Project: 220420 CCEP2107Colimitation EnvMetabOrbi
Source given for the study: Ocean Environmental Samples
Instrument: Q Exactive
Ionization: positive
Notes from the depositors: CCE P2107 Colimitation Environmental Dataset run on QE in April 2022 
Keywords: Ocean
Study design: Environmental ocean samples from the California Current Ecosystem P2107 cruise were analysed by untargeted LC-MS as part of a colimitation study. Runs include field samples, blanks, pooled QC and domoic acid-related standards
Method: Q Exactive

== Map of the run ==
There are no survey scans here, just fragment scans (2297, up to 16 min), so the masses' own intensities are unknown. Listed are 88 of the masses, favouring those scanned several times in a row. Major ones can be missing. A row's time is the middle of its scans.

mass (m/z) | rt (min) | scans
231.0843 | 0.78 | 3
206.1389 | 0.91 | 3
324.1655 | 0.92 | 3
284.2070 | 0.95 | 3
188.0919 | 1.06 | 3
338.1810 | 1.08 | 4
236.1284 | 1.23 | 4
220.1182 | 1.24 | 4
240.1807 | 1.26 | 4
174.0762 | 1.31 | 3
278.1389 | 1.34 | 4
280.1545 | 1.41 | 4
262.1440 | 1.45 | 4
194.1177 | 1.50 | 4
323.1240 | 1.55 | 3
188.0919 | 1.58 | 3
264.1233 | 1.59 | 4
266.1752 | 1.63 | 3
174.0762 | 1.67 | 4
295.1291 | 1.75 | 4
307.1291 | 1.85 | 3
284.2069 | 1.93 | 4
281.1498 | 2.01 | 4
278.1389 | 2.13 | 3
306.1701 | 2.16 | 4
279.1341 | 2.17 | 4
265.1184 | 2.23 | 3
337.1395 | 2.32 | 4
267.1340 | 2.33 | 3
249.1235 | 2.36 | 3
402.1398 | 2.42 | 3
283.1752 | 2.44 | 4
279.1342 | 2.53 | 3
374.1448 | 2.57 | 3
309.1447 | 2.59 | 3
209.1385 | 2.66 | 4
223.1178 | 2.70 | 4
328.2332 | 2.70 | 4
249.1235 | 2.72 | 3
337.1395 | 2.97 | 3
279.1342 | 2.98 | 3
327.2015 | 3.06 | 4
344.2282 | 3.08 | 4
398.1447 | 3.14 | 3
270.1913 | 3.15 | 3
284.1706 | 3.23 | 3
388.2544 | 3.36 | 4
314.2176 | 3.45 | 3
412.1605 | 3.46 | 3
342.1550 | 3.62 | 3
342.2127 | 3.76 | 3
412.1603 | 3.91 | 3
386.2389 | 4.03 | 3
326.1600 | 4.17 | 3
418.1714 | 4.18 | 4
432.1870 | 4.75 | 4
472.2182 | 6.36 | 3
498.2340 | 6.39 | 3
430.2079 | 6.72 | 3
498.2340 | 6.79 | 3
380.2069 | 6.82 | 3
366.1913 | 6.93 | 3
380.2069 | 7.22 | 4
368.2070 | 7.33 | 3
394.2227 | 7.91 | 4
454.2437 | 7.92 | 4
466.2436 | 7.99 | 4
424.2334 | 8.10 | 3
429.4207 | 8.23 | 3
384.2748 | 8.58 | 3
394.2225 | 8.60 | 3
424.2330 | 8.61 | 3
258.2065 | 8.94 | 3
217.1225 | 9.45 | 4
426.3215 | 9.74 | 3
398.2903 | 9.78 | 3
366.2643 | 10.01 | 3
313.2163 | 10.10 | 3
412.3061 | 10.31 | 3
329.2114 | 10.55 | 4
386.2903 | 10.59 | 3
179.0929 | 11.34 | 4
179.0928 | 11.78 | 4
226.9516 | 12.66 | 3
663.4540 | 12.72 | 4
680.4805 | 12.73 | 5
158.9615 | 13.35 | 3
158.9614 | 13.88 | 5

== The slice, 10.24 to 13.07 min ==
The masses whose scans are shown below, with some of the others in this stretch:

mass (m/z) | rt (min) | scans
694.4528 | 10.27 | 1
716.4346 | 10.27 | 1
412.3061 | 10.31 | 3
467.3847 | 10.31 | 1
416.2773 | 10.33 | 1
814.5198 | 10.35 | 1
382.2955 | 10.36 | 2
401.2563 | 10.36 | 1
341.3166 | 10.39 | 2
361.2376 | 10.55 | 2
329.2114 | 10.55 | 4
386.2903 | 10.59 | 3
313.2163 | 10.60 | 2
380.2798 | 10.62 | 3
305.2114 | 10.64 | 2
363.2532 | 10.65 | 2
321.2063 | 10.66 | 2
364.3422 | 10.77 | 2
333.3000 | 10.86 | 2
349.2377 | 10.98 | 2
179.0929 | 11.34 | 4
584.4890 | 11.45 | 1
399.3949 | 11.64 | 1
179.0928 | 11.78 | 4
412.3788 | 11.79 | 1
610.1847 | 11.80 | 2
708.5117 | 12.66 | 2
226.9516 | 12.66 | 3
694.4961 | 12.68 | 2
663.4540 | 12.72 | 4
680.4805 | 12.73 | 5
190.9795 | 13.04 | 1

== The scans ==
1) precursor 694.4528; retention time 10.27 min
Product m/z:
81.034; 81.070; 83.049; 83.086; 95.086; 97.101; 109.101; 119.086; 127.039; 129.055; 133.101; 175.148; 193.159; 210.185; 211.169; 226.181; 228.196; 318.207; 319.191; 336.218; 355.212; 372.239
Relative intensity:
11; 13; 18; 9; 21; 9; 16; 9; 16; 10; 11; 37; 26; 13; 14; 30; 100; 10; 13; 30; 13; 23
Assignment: Tentative composition C38H64NO10+. Estimated probability 0.51.
Assigned peaks:
- 81.034 C5H5O+
- 81.070 C6H9+
- 83.049 C5H7O+
- 83.086 C6H11+
- 95.086 C7H11+
- 97.101 C7H13+
- 109.101 C8H13+
- 119.086 C9H11+
- 127.039 C6H7O3+
- 129.055 C6H9O3+
- 133.101 C10H13+
- 175.148 C13H19+
- 193.159 C13H21O+
- 210.185 C13H24NO+
- 211.169 C13H23O2+
- 226.181 C13H24NO2+
- 228.196 C13H26NO2+
- 318.207 C19H28NO3+
- 319.191 C19H27O4+
- 336.218 C19H30NO4+
- 355.212 C19H31O6+
- 372.239 C19H34NO6+

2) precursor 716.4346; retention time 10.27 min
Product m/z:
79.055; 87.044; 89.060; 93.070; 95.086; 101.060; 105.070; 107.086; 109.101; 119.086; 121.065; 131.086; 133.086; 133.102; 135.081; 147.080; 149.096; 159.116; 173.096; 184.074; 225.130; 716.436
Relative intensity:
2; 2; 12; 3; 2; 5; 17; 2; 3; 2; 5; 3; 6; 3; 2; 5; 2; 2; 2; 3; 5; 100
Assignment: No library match. Formula candidates: C33H67NO13P+ 0.51; C38H63NNaO10+ 0.23. If C33H67NO13P+: fragment formulas: 184.074 C5H15NO4P+, 173.096 C12H13O+, 159.116 C12H15+, 149.096 C10H13O+, 147.080 C10H11O+, 135.081 C9H11O+, 133.102 C10H13+, 133.086 C6H13O3+, 131.086 C10H11+, 121.065 C8H9O+, 119.086 C9H11+, 109.101 C8H13+, 107.086 C8H11+, 105.070 C8H9+, 101.060 C5H9O2+, 95.086 C7H11+, 93.070 C7H9+, 89.060 C4H9O2+, 87.044 C4H7O2+, 79.055 C6H7+.

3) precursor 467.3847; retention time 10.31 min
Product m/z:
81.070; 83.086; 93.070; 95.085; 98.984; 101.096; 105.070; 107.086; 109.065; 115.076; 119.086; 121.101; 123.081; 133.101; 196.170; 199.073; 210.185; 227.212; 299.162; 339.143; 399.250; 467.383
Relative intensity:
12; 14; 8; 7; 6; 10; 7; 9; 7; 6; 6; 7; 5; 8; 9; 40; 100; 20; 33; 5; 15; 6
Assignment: Likely formula C27H50N2O4 ([M+H]+, ion C27H51N2O4+). A better scan would help confirm this. Estimated probability 0.81.
Assigned peaks:
- 81.070 C6H9+
- 83.086 C6H11+
- 93.070 C7H9+
- 95.085 C7H11+
- 101.096 C6H13O+
- 105.070 C8H9+
- 107.086 C8H11+
- 109.065 C7H9O+
- 115.076 C6H11O2+
- 119.086 C9H11+
- 121.101 C9H13+
- 123.081 C8H11O+
- 133.101 C10H13+
- 196.170 C12H22NO+
- 210.185 C13H24NO+
- 227.212 C13H27N2O+
- 467.383 precursor

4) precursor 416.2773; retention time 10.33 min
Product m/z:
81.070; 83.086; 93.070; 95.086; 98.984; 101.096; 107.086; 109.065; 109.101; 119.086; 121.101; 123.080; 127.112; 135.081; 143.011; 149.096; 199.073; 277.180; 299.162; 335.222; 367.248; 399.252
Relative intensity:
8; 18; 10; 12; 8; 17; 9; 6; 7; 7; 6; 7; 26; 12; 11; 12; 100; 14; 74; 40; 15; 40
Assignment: Tentative composition C18H43NO7P+. Estimated probability 0.90.
Assigned peaks:
- 81.070 C6H9+
- 83.086 C6H11+
- 93.070 C7H9+
- 95.086 C7H11+
- 98.984 H4O4P+
- 101.096 C6H13O+
- 107.086 C8H11+
- 109.065 C7H9O+
- 109.101 C8H13+
- 119.086 C9H11+
- 121.101 C9H13+
- 123.080 C8H11O+
- 127.112 C8H15O+
- 135.081 C9H11O+
- 143.011 C2H8O5P+
- 149.096 C10H13O+
- 199.073 C6H16O5P+
- 299.162 C12H28O6P+
- 399.252 C18H40O7P+ (loss of NH3)

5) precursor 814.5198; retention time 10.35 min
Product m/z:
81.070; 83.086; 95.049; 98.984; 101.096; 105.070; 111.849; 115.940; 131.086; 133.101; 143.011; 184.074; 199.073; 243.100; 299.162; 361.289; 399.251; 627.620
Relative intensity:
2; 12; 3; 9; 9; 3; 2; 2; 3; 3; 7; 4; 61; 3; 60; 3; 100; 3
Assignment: Likely Tri(butoxyethyl)phosphate, CCCCOCCOP(=O)(OCCOCCCC)OCCOCCCC or a close isomer (C18H39O7P, [2M+NH4]+). Another ion of the same compound would help confirm this. Estimated probability 0.72.
Assigned peaks:
- 83.086 C6H11+
- 98.984 H4O4P+
- 101.096 C6H13O+
- 143.011 C2H8O5P+
- 184.074 C5H15NO4P+
- 199.073 C6H16O5P+
- 299.162 C12H28O6P+
- 399.251 C18H40O7P+

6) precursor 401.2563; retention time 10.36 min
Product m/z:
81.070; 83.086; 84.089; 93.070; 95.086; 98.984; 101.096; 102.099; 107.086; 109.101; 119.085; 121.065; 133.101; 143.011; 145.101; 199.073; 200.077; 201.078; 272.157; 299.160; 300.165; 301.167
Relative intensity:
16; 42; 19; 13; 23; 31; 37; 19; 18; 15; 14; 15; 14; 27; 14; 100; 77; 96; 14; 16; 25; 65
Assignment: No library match. Formula: undetermined. Fragments with one fitting formula: 145.101 C11H13+, 133.101 C10H13+, 121.065 C8H9O+, 119.085 C9H11+, 109.101 C8H13+, 107.086 C8H11+, 101.096 C6H13O+, 95.086 C7H11+, 93.070 C7H9+, 83.086 C6H11+, 81.070 C6H9+.

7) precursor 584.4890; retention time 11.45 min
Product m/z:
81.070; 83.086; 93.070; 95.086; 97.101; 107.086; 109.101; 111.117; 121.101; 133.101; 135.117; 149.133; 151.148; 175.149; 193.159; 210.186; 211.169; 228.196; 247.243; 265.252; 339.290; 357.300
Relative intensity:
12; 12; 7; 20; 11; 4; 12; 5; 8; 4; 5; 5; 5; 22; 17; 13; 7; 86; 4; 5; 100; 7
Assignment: Tentative composition C34H66NO6+. Estimated probability 0.71.
Assigned peaks:
- 81.070 C6H9+
- 83.086 C6H11+
- 93.070 C7H9+
- 95.086 C7H11+
- 97.101 C7H13+
- 109.101 C8H13+
- 111.117 C8H15+
- 121.101 C9H13+
- 133.101 C10H13+
- 135.117 C10H15+
- 149.133 C11H17+
- 151.148 C11H19+
- 175.149 C13H19+
- 193.159 C13H21O+
- 210.186 C13H24NO+
- 211.169 C13H23O2+
- 228.196 C13H26NO2+
- 265.252 C18H33O+
- 339.290 C21H39O3+
- 357.300 C21H41O4+

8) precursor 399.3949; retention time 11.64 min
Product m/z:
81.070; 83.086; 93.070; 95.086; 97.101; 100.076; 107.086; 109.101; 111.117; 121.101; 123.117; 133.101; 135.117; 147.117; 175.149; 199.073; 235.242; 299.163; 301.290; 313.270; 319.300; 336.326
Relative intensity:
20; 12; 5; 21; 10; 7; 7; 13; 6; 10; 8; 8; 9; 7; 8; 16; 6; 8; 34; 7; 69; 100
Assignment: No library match. Formula candidates: C24H51N2O2+ 0.19. Fragments with one fitting formula: 147.117 C11H15+, 135.117 C10H15+, 133.101 C10H13+, 123.117 C9H15+, 121.101 C9H13+, 111.117 C8H15+, 109.101 C8H13+, 107.086 C8H11+, 100.076 C5H10NO+, 97.101 C7H13+, 95.086 C7H11+, 93.070 C7H9+, 83.086 C6H11+, 81.070 C6H9+.

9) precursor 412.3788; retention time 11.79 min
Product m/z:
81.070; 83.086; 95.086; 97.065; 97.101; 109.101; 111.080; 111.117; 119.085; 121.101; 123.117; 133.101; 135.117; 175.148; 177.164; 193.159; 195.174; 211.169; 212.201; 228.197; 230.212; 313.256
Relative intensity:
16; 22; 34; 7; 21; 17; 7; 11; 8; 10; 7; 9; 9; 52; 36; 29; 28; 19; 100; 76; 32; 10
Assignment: Likely formula C25H49NO3 ([M+H]+, ion C25H50NO3+). A better scan would help confirm this. Estimated probability 0.85.
Ranked candidates for C25H49NO3 [M+H]+:
- CCCCCCCCCCCCOC(=O)CCCCCCCCCCCC(N)=O (in silico): 0.07
- CCCCCCCCCCCCNC(=O)CCCCCCCCCCCC(=O)O (in silico): 0.06
- not listed: 0.87
Assigned peaks:
- 81.070 C6H9+
- 83.086 C6H11+
- 95.086 C7H11+
- 97.065 C6H9O+
- 97.101 C7H13+
- 109.101 C8H13+
- 111.080 C7H11O+
- 111.117 C8H15+
- 119.085 C9H11+
- 121.101 C9H13+
- 123.117 C9H15+
- 133.101 C10H13+
- 135.117 C10H15+
- 175.148 C13H19+
- 177.164 C13H21+
- 193.159 C13H21O+
- 195.174 C13H23O+
- 211.169 C13H23O2+
- 212.201 C13H26NO+
- 228.197 C13H26NO2+
- 230.212 C13H28NO2+

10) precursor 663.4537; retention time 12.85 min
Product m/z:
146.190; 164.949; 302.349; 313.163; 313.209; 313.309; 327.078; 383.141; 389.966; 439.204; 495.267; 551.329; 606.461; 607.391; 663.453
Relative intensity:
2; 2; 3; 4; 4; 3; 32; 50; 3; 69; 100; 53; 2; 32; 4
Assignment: Likely Tris(2,4-di-tert-butylphenyl)phosphate, CC(C)(C)c1ccc(OP(=O)(Oc2ccc(C(C)(C)C)cc2C(C)(C)C)Oc2ccc(C(C)(C)C)cc2C(C)(C)C)c(C(C)(C)C)c1 (C42H63O4P, [M+H]+). Estimated probability 0.76.
Ranked candidates for C42H63O4P [M+H]+:
- Tris(2,4-di-tert-butylphenyl)phosphate, CC(C)(C)c1ccc(OP(=O)(Oc2ccc(C(C)(C)C)cc2C(C)(C)C)Oc2ccc(C(C)(C)C)cc2C(C)(C)C)c(C(C)(C)C)c1: 0.76
- tris(3,5-ditert-butylphenyl) phosphate, CC(C)(C)c1cc(OP(=O)(Oc2cc(C(C)(C)C)cc(C(C)(C)C)c2)Oc2cc(C(C)(C)C)cc(C(C)(C)C)c2)cc(C(C)(C)C)c1: 0.04
- not listed: 0.20
Assigned peaks:
- 327.078 C18H16O4P+
- 383.141 C22H24O4P+
- 439.204 C26H32O4P+
- 495.267 C30H40O4P+
- 551.329 C34H48O4P+
- 607.391 C38H56O4P+ (loss of C4H8)
- 663.453 precursor

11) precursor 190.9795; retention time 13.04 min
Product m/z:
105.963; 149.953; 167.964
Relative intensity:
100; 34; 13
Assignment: Reads as inorganic or metal-containing ion. Estimated probability 0.80.

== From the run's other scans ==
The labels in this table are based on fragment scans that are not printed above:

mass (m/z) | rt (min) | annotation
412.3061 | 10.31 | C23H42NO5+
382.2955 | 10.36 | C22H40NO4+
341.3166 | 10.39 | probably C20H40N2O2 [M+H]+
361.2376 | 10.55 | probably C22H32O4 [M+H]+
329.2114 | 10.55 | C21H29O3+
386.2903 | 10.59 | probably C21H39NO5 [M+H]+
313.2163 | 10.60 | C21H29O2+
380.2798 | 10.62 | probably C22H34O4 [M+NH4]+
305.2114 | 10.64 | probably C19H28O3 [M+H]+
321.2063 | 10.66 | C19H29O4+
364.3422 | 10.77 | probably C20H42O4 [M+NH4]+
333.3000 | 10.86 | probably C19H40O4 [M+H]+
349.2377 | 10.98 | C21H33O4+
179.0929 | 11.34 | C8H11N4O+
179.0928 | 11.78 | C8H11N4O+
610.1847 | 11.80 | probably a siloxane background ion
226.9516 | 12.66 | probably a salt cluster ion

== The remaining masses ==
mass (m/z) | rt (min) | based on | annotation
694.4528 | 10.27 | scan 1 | tentatively C38H64NO10+
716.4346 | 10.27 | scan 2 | not assigned
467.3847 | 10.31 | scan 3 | probably C27H50N2O4 [M+H]+
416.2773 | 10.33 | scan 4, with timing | probably [M+NH4]+ of the molecule that gives 814.5198 (likely Tri(butoxyethyl)phosphate or an isomer), usually a lab contaminant
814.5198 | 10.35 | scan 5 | likely Tri(butoxyethyl)phosphate or an isomer, C18H39O7P [2M+NH4]+, usually a lab contaminant
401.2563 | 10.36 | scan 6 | not assigned
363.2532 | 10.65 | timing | probably [M+H]+ of the molecule that gives 380.2798 (C22H34O4)
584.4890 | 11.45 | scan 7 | tentatively C34H66NO6+
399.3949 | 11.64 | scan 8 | not assigned
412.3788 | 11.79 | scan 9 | probably C25H49NO3 [M+H]+
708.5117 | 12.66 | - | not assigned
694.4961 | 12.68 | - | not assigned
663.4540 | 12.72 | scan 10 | likely Tris(2,4-di-tert-butylphenyl)phosphate, C42H63O4P [M+H]+, usually a lab contaminant
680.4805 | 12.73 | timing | probably [M+NH4]+ of the molecule that gives 663.4540 (likely Tris(2,4-di-tert-butylphenyl)phosphate), usually a lab contaminant
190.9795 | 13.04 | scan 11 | probably an inorganic or metal-containing ion

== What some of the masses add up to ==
- At 10.35 min, 2 masses probably come from one molecule, likely Tri(butoxyethyl)phosphate or an isomer (C18H39O7P), usually a lab contaminant: 814.5198 [2M+NH4]+ and 416.2773 [M+NH4]+.
- At 10.62 min, 2 masses probably come from one molecule, C22H34O4: 380.2798 [M+NH4]+ and 363.2532 [M+H]+.
- At 12.72 min, 2 masses probably come from one molecule, likely Tris(2,4-di-tert-butylphenyl)phosphate (C42H63O4P), usually a lab contaminant: 663.4540 [M+H]+ and 680.4805 [M+NH4]+.